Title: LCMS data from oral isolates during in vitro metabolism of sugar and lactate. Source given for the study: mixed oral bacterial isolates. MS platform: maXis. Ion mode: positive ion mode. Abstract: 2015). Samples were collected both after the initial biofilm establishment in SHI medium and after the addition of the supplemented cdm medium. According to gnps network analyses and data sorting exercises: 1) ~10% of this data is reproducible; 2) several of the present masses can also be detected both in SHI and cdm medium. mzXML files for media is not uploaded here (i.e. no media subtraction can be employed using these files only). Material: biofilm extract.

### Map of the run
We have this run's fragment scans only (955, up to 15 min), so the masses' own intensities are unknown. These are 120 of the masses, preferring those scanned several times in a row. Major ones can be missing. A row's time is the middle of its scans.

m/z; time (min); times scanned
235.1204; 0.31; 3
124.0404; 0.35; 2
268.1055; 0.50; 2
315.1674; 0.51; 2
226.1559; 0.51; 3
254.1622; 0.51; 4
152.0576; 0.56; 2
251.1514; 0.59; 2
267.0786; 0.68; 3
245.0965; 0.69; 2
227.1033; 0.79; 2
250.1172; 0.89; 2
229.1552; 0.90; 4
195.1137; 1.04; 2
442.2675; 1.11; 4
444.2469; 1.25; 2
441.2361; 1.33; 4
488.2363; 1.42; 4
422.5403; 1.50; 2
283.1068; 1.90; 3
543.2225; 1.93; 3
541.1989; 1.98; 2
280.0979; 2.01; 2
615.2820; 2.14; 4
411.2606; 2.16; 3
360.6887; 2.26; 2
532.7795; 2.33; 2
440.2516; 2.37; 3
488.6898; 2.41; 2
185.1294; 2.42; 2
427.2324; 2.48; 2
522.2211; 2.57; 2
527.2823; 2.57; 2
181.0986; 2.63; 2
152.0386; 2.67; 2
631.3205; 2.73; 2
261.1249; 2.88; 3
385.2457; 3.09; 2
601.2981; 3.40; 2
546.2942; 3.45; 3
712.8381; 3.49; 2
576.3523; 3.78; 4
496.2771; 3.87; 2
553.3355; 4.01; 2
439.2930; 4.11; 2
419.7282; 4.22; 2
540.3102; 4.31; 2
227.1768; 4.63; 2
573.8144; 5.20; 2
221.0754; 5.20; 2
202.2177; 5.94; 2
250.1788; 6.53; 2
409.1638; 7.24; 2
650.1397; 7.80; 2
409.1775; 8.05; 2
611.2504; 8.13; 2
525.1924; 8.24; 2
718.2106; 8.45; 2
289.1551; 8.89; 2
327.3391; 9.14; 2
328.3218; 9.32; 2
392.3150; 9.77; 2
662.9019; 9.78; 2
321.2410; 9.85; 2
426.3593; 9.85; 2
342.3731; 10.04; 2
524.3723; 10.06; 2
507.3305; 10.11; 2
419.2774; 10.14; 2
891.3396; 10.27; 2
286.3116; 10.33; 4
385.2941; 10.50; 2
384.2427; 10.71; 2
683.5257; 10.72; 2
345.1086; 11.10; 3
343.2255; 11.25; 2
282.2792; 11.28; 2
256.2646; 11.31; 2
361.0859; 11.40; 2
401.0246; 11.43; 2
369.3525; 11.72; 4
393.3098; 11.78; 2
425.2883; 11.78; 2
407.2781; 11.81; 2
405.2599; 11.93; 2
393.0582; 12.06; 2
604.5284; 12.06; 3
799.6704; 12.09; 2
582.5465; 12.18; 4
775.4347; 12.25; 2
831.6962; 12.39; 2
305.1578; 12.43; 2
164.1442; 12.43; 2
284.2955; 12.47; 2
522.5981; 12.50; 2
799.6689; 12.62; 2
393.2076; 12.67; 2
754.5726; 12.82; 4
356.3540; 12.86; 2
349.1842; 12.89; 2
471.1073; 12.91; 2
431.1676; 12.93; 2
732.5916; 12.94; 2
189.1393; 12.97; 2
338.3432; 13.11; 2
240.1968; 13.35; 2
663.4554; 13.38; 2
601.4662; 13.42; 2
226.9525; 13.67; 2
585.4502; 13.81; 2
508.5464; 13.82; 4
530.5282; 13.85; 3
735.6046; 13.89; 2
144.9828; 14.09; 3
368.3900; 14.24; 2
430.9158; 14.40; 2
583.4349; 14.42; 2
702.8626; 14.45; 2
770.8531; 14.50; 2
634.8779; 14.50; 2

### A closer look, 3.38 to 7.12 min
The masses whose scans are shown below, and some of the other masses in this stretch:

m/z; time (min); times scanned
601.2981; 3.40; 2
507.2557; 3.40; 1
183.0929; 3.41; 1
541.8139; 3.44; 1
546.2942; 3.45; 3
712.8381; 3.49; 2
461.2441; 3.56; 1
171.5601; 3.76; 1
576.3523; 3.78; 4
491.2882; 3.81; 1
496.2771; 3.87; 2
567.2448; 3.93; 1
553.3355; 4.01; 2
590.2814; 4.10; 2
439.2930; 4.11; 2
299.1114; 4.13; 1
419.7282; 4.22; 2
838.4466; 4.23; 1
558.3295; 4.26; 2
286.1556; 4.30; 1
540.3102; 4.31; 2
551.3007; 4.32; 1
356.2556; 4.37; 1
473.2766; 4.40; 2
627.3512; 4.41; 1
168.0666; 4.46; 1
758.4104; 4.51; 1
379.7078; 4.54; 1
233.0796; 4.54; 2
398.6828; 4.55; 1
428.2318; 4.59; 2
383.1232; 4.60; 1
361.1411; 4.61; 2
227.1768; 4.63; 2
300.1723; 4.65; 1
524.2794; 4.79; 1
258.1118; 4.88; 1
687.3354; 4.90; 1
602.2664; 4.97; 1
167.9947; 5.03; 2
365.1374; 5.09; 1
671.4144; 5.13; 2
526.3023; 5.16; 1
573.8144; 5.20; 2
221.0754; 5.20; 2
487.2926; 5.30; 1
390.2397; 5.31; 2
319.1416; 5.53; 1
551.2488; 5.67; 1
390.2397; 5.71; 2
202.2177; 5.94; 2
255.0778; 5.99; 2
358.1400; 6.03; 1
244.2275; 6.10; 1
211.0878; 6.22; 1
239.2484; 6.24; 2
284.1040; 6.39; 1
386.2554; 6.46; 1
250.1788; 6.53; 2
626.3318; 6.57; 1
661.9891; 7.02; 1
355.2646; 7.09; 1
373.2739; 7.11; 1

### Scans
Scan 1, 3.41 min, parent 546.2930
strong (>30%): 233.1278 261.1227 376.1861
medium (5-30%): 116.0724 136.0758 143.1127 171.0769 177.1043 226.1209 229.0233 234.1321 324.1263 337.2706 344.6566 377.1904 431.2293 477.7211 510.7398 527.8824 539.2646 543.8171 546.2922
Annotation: C27H40N5O7+; most likely C27H39N5O7 as [M+H]+. No structure assigned. Confidence 0.93. Class: Polypeptides. A better scan would help confirm this.
Peak assignments:
m/z 136.0758 C8H10NO+
m/z 171.0769 C7H11N2O3+
m/z 226.1209 C15H16NO+
m/z 233.1278 C13H17N2O2+
m/z 261.1227 C14H17N2O3+
m/z 324.1263 C13H18N5O5+
m/z 431.2293 C22H31N4O5+
m/z 546.2922 C27H40N5O7+ precursor

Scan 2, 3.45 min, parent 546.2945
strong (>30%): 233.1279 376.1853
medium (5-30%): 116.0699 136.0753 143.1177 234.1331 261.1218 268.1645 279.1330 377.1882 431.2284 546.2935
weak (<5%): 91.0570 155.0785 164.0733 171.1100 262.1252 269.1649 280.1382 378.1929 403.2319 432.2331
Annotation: C27H40N5O7+; most likely C27H39N5O7 as [M+H]+. No structure assigned. Confidence 0.98. Class: Polypeptides.
Chance of each structure for C27H39N5O7 [M+H]+:
CC(N)C(=O)NC(C(=O)N1CCCC1C(=O)NC(Cc1ccc(O)cc1)C(=O)N1CCCC1C(=O)O)C(C)C: 9%
CCC(C)C(NC(=O)CN)C(=O)N1CCCC1C(=O)NC(Cc1ccc(O)cc1)C(=O)N1CCCC1C(=O)O (in silico): 3%
something else: 88%
Peak assignments:
m/z 116.0699 C5H10NO2+
m/z 136.0753 C8H10NO+
m/z 143.1177 C7H15N2O+
m/z 233.1279 C13H17N2O2+
m/z 268.1645 C13H22N3O3+
m/z 279.1330 C14H19N2O4+
m/z 431.2284 C22H31N4O5+
m/z 546.2935 C27H40N5O7+ precursor

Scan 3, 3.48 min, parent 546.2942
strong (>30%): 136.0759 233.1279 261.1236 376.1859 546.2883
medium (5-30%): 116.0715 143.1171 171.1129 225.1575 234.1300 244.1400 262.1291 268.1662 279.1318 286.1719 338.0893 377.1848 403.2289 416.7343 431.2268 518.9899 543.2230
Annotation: C27H40N5O7+; most likely C27H39N5O7 as [M+H]+. No structure assigned. Confidence 0.95. Class: Polypeptides.
Chance of each structure for C27H39N5O7 [M+H]+:
CC(N)C(=O)NC(C(=O)N1CCCC1C(=O)NC(Cc1ccc(O)cc1)C(=O)N1CCCC1C(=O)O)C(C)C: 9%
CCC(C)C(NC(=O)CN)C(=O)N1CCCC1C(=O)NC(Cc1ccc(O)cc1)C(=O)N1CCCC1C(=O)O (in silico): 3%
something else: 88%
Peak assignments:
m/z 116.0715 C5H10NO2+
m/z 136.0759 C8H10NO+
m/z 143.1171 C7H15N2O+
m/z 171.1129 C8H15N2O2+
m/z 233.1279 C13H17N2O2+
m/z 244.1400 C9H18N5O3+
m/z 261.1236 C14H17N2O3+
m/z 286.1719 C8H24N5O6+
m/z 377.1848 C18H25N4O5+
m/z 431.2268 C22H31N4O5+
m/z 546.2883 C27H40N5O7+ precursor

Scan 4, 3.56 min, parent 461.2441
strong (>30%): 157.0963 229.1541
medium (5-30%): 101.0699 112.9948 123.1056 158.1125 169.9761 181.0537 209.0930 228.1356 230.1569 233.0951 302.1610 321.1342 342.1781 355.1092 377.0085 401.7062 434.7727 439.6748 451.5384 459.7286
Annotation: C20H37N4O6S+; most likely C20H36N4O6S as [M+H]+. No structure assigned. Confidence 0.90. Class: Carboxylic acids and derivatives. A better scan would help confirm this.
Chance of each structure for C20H36N4O6S [M+H]+:
CCC(C)C(NC(=O)C1CCCN1C(=O)C(CCSC)NC(=O)C(N)C(C)O)C(=O)O (in silico): 11%
CSCCC(NC(=O)C(N)C(C)O)C(=O)N1CCCC1C(=O)NC(CC(C)C)C(=O)O (in silico): 5%
something else: 84%
Peak assignments:
m/z 101.0699 C4H9N2O+
m/z 157.0963 C7H13N2O2+
m/z 169.9761 C2H4NO6S+
m/z 229.1541 C11H21N2O3+
m/z 302.1610 C14H24NO6+
m/z 321.1342 C14H25O6S+
m/z 342.1781 C19H24N3O3+

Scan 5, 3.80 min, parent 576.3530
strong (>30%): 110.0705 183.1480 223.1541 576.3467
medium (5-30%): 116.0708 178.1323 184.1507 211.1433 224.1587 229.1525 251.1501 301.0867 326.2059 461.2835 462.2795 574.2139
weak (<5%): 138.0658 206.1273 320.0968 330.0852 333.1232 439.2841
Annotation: C28H46N7O6+; most likely C28H45N7O6 as [M+H]+. No structure assigned. Confidence 0.96. Class: Polypeptides.
Peak assignments:
m/z 110.0705 C5H8N3+
m/z 116.0708 C5H10NO2+
m/z 138.0658 C6H8N3O+
m/z 178.1323 C10H16N3+
m/z 183.1480 C10H19N2O+
m/z 206.1273 C11H16N3O+
m/z 211.1433 C11H19N2O2+
m/z 229.1525 C11H21N2O3+
m/z 320.0968 C13H14N5O5+
m/z 576.3467 C28H46N7O6+ precursor

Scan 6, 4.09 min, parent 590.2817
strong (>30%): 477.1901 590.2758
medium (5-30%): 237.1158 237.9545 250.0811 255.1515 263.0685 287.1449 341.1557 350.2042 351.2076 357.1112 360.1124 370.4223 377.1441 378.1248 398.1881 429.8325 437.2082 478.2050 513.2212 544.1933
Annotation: C26H41N5NaO9+; most likely C26H41N5O9 as [M+Na]+. No structure assigned. Confidence 0.92. Class: Polypeptides. Another ion of the same compound would help confirm this.
Peak assignments:
m/z 357.1112 C14H22NaO9+
m/z 513.2212 C25H34N2NaO8+ (loss of CH7N3O)
m/z 590.2758 C26H41N5NaO9+ precursor

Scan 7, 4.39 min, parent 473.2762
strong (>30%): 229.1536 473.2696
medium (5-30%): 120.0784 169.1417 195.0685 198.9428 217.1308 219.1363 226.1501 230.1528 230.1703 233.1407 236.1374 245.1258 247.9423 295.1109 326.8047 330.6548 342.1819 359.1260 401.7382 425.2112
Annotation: C25H37N4O5+; most likely C25H36N4O5 as [M+H]+. No structure assigned. Confidence 0.89. Class: Polypeptides. A better scan would help confirm this.
Chance of each structure for C25H36N4O5 [M+H]+:
CCC(C)C(NC(=O)C1CCCN1C(=O)C(Cc1ccccc1)NC(=O)C1CCCN1)C(=O)O (in silico): 15%
CC(C)CC(NC(=O)C1CCCN1C(=O)C(Cc1ccccc1)NC(=O)C1CCCN1)C(=O)O (in silico): 3%
something else: 82%
Peak assignments:
m/z 219.1363 C14H19O2+
m/z 229.1536 C11H21N2O3+
m/z 230.1528 C15H20NO+
m/z 233.1407 C12H17N4O+
m/z 236.1374 C12H18N3O2+
m/z 473.2696 C25H37N4O5+ precursor

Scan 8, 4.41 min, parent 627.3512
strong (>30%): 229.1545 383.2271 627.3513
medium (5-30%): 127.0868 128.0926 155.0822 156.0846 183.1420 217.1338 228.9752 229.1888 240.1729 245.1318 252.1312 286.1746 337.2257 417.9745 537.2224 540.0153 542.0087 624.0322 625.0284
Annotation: Best ion formula, uncertain: C32H47N6O7+. Confidence 0.65.
Chance of each structure for C32H46N6O7 [M+H]+:
Isoleucine, L-prolyl-phenylalanyl-prolylglycyl-prolyl-, CCC(C)C(NC(=O)C1CCCN1C(=O)CNC(=O)C1CCCN1C(=O)C(Cc1ccccc1)NC(=O)C1CCCN1)C(=O)O: 48%
something else: 52%
Peak assignments:
m/z 127.0868 C6H11N2O+
m/z 155.0822 C7H11N2O2+
m/z 217.1338 C13H17N2O+
m/z 229.1545 C11H21N2O3+
m/z 229.1888 C12H25N2O2+
m/z 245.1318 C19H17+
m/z 627.3513 C32H47N6O7+ precursor

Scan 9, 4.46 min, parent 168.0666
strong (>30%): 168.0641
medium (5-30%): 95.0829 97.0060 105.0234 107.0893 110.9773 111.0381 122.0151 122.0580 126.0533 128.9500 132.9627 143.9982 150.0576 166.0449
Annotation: C8H10NO3+; most likely C8H9NO3 as [M+H]+. No structure assigned.

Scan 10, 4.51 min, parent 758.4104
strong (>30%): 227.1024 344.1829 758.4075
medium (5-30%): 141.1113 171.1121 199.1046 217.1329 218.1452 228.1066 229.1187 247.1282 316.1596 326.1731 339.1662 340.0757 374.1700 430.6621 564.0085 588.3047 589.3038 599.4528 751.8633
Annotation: C37H56N7O10+; most likely C37H55N7O10 as [M+H]+. No structure assigned. A better scan would help confirm this. Confidence 0.80.
Chance of each structure for C37H55N7O10 [M+H]+:
CC(NC(=O)C(N)C(C)C)C(=O)N1CCCC1C(=O)NC(Cc1ccccc1)C(=O)N1CCCC1C(=O)NC(CCC(=O)O)C(=O)NC(C(=O)O)C(C)C (in silico): 16%
something else: 84%
Peak assignments:
m/z 141.1113 C6H13N4+
m/z 171.1121 C8H15N2O2+
m/z 199.1046 C4H15N4O5+
m/z 217.1329 C13H17N2O+
m/z 758.4075 C37H56N7O10+ precursor

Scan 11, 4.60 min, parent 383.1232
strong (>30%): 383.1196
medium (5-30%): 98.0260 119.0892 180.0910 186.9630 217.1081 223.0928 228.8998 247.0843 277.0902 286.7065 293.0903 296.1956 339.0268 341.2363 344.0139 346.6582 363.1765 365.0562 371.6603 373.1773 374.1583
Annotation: The ion is C18H20N2NaO6+. Another ion of the same compound would help confirm this.

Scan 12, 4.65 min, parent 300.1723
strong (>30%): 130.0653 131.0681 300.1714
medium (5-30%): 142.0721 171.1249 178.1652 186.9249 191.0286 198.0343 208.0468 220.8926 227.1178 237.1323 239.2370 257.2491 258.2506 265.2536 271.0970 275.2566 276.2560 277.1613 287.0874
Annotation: Best ion formula, uncertain: C17H22N3O2+. Some main peaks are unassigned, so the spectrum may be mixed.

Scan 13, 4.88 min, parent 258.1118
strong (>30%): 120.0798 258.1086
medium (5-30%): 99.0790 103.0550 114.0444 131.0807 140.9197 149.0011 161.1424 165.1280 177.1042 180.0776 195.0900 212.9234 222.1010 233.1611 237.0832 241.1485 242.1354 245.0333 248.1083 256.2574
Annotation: Best ion formula, uncertain: C15H16NO3+. A better scan would help confirm this.

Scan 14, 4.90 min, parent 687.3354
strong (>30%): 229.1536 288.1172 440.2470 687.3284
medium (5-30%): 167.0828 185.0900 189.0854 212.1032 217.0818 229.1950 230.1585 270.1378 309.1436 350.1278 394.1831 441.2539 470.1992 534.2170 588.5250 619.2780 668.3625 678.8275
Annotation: Not annotated.

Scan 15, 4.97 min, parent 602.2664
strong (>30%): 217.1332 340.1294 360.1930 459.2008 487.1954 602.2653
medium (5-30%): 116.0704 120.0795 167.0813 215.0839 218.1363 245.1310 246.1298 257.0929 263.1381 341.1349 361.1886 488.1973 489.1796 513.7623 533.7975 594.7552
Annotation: C29H40N5O7S+; most likely C29H39N5O7S as [M+H]+. No structure assigned. Confidence 0.93. Class: Polypeptides. A better scan would help confirm this.
Chance of each structure for C29H39N5O7S [M+H]+:
CSCCC(NC(=O)C1CCC(=O)N1)C(=O)N1CCCC1C(=O)NC(Cc1ccccc1)C(=O)N1CCCC1C(=O)O (in silico): 19%
something else: 81%
Peak assignments:
m/z 116.0704 C5H10NO2+
m/z 120.0795 C8H10N+
m/z 167.0813 C8H11N2O2+
m/z 217.1332 C13H17N2O+
m/z 263.1381 C14H19N2O3+
m/z 602.2653 C29H40N5O7S+ precursor

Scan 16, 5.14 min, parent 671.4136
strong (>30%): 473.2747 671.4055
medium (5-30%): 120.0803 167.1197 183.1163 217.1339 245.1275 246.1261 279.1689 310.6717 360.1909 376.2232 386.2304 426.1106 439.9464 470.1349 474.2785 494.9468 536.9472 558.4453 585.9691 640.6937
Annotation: Best ion formula, uncertain: C35H55N6O7+. Confidence 0.57.
Chance of each structure for C35H54N6O7 [M+H]+:
CC(C)CC(NC(=O)C(Cc1ccccc1)NC(=O)C1CCCN1C(=O)C1CCCN1C(=O)C(NC(=O)C(N)C(C)C)C(C)C)C(=O)O: 21%
something else: 79%
Peak assignments:
m/z 120.0803 C8H10N+
m/z 183.1163 C14H15+
m/z 217.1339 C13H17N2O+
m/z 245.1275 C14H17N2O2+
m/z 671.4055 C35H55N6O7+ precursor

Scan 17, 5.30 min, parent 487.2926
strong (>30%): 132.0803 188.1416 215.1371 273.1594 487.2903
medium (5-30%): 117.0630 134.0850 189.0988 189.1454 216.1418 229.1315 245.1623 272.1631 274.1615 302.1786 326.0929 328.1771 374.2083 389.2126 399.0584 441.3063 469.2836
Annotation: C26H39N4O5+; most likely C26H38N4O5 as [M+H]+. No structure assigned. A better scan would help confirm this. Confidence 0.73.
Peak assignments:
m/z 132.0803 C9H10N+
m/z 188.1416 C13H18N+
m/z 189.0988 C6H13N4O3+
m/z 215.1371 C10H19N2O3+
m/z 273.1594 C16H21N2O2+
m/z 469.2836 C26H37N4O4+ (loss of H2O)
m/z 487.2903 C26H39N4O5+ precursor

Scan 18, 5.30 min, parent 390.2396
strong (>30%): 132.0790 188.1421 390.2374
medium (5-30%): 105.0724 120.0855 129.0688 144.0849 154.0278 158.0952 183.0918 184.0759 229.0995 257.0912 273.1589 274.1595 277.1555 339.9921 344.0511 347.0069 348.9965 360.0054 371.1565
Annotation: Ranked ion formulas (unconfirmed): C21H32N3O4+, score 0.09.

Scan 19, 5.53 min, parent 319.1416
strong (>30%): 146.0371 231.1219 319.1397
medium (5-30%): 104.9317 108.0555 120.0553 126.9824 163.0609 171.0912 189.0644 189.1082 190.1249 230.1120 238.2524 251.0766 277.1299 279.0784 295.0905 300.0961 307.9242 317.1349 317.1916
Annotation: Losses from the precursor: C2H2O to 277.1299, C5H8 to 251.0766.

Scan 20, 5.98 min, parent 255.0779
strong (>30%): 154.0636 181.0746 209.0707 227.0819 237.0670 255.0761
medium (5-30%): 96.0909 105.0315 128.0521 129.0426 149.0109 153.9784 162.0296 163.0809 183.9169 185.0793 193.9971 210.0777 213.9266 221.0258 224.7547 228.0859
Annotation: C14H11N2O3+; most likely C14H10N2O3 as [M+H]+. No structure assigned. Confidence 0.84.
Peak assignments:
m/z 105.0315 C7H5O+
m/z 129.0426 C8H5N2+
m/z 154.0636 C11H8N+
m/z 181.0746 C12H9N2+ (loss of C2H2O3)
m/z 209.0707 C13H9N2O+ (loss of CH2O2)
m/z 227.0819 C13H11N2O2+ (loss of CO)
m/z 237.0670 C14H9N2O2+ (loss of H2O)
m/z 255.0761 C14H11N2O3+ precursor

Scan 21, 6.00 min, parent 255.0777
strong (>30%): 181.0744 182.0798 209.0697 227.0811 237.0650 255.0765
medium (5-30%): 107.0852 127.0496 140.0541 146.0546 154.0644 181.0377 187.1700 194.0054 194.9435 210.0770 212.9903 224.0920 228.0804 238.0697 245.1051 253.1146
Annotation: C14H11N2O3+; most likely C14H10N2O3 as [M+H]+. No structure assigned. Confidence 0.93.
Chance of each structure for C14H10N2O3 [M+H]+:
9H-Pyrido(3,4-b)indole-3-carboxylic acid, 1-acetyl-, CC(=O)c1nc(C(=O)O)cc2c1[nH]c1ccccc12: 9%
O=C(O)c1cc2c([nH]c3ccccc32)c(C=CO)n1 (in silico): 8%
something else: 83%
Peak assignments:
m/z 154.0644 C11H8N+
m/z 181.0744 C12H9N2+ (loss of C2H2O3)
m/z 209.0697 C13H9N2O+ (loss of CH2O2)
m/z 227.0811 C13H11N2O2+ (loss of CO)
m/z 237.0650 C14H9N2O2+ (loss of H2O)
m/z 255.0765 C14H11N2O3+ precursor

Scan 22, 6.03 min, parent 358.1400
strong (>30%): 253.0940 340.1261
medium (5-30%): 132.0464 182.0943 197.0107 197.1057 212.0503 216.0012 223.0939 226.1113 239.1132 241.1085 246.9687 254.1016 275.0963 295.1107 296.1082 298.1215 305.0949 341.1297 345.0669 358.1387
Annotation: Losses from the precursor: H2O to 340.1261. Ranked ion formulas (unconfirmed): C19H18F2N3O2+, score 0.73. If right, neutral C19H17F2N3O2, [M+H]+. Assuming C19H18F2N3O2+: assigned ions: 340.1261 C19H16F2N3O+, 298.1215 C18H17FNO2+, 296.1082 C18H15FNO2+, 253.0940 C15H13N2O2+, 182.0943 C13H12N+, 132.0464 C5H7FNO2+.

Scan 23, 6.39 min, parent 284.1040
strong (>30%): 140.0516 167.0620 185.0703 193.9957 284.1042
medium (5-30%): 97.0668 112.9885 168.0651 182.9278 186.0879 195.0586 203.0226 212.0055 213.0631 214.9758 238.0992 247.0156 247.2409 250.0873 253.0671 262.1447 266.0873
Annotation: C15H14N3O3+; most likely C15H13N3O3 as [M+H]+. No structure assigned.

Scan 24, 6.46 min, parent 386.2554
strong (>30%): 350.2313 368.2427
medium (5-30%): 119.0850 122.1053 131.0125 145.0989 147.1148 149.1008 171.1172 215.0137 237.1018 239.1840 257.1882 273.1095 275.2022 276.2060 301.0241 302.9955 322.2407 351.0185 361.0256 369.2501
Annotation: Best ion formula, uncertain: C20H36NO6+. Confidence 0.84.
Peak assignments:
m/z 119.0850 C9H11+
m/z 147.1148 C11H15+
m/z 171.1172 C13H15+
m/z 257.1882 C18H25O+
m/z 275.2022 C18H27O2+
m/z 322.2407 C19H32NO3+ (loss of CH2O2 + H2O)
m/z 350.2313 C20H32NO4+ (loss of 2 H2O)
m/z 368.2427 C20H34NO5+ (loss of H2O)

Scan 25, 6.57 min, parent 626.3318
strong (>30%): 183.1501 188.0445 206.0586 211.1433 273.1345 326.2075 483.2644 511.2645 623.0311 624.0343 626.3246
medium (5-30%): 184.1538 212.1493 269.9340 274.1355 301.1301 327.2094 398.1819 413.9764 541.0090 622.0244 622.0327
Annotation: C31H44N7O7+; most likely C31H43N7O7 as [M+H]+. No structure assigned. Confidence 0.94.
Peak assignments:
m/z 183.1501 C10H19N2O+
m/z 188.0445 C9H6N3O2+
m/z 206.0586 C14H8NO+
m/z 211.1433 C11H19N2O2+
m/z 483.2644 C26H35N4O5+
m/z 626.3246 C31H44N7O7+ precursor

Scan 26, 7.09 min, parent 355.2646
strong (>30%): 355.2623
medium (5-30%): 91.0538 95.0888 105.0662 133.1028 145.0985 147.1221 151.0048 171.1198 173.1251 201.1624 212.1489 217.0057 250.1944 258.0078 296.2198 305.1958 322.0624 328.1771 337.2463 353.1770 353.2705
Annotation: Best ion formula, uncertain: C24H35O2+.

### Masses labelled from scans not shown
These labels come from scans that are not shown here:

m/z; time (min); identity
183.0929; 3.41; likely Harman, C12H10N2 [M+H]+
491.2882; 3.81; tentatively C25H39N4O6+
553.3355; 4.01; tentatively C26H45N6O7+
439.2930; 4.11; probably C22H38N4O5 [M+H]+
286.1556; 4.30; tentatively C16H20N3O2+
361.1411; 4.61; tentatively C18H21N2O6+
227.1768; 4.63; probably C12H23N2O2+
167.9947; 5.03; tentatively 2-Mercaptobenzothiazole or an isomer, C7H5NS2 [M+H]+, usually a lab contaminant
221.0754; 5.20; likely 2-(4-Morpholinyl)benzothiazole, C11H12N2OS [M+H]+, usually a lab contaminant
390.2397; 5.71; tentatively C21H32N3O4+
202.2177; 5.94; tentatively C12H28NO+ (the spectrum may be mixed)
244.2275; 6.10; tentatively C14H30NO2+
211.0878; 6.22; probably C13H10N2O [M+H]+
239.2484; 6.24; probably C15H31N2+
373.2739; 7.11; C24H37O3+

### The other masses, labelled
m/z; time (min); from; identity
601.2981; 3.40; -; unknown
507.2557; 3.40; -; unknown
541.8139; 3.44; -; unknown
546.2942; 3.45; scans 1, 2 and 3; probably C27H39N5O7 [M+H]+
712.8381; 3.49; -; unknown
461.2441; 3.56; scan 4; probably C20H36N4O6S [M+H]+
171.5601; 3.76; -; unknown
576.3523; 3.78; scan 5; probably C28H45N7O6 [M+H]+
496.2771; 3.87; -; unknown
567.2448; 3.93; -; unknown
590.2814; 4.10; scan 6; probably C26H41N5O9 [M+Na]+
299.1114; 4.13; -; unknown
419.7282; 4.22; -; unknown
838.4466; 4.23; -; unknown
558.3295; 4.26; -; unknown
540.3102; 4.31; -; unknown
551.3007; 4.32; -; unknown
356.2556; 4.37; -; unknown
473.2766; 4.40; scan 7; probably C25H36N4O5 [M+H]+
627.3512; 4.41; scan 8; tentatively C32H47N6O7+
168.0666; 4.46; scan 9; probably C8H9NO3 [M+H]+
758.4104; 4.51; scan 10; probably C37H55N7O10 [M+H]+
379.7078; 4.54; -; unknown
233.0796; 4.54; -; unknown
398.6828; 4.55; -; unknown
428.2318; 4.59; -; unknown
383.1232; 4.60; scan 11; probably C18H20N2NaO6+
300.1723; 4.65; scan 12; tentatively C17H22N3O2+ (the spectrum may be mixed)
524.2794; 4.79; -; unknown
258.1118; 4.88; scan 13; tentatively C15H16NO3+
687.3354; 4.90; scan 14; unknown
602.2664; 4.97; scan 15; probably C29H39N5O7S [M+H]+
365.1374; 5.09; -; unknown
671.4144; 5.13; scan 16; tentatively C35H55N6O7+
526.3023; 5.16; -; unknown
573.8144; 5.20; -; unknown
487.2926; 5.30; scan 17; probably C26H38N4O5 [M+H]+
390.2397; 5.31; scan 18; unknown
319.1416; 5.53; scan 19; unknown
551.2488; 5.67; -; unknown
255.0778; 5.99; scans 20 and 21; probably C14H10N2O3 [M+H]+
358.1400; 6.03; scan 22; unknown
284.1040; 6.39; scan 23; probably C15H13N3O3 [M+H]+
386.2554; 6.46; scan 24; tentatively C20H36NO6+
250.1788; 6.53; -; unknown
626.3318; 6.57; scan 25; probably C31H43N7O7 [M+H]+
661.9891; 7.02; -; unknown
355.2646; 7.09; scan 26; tentatively C24H35O2+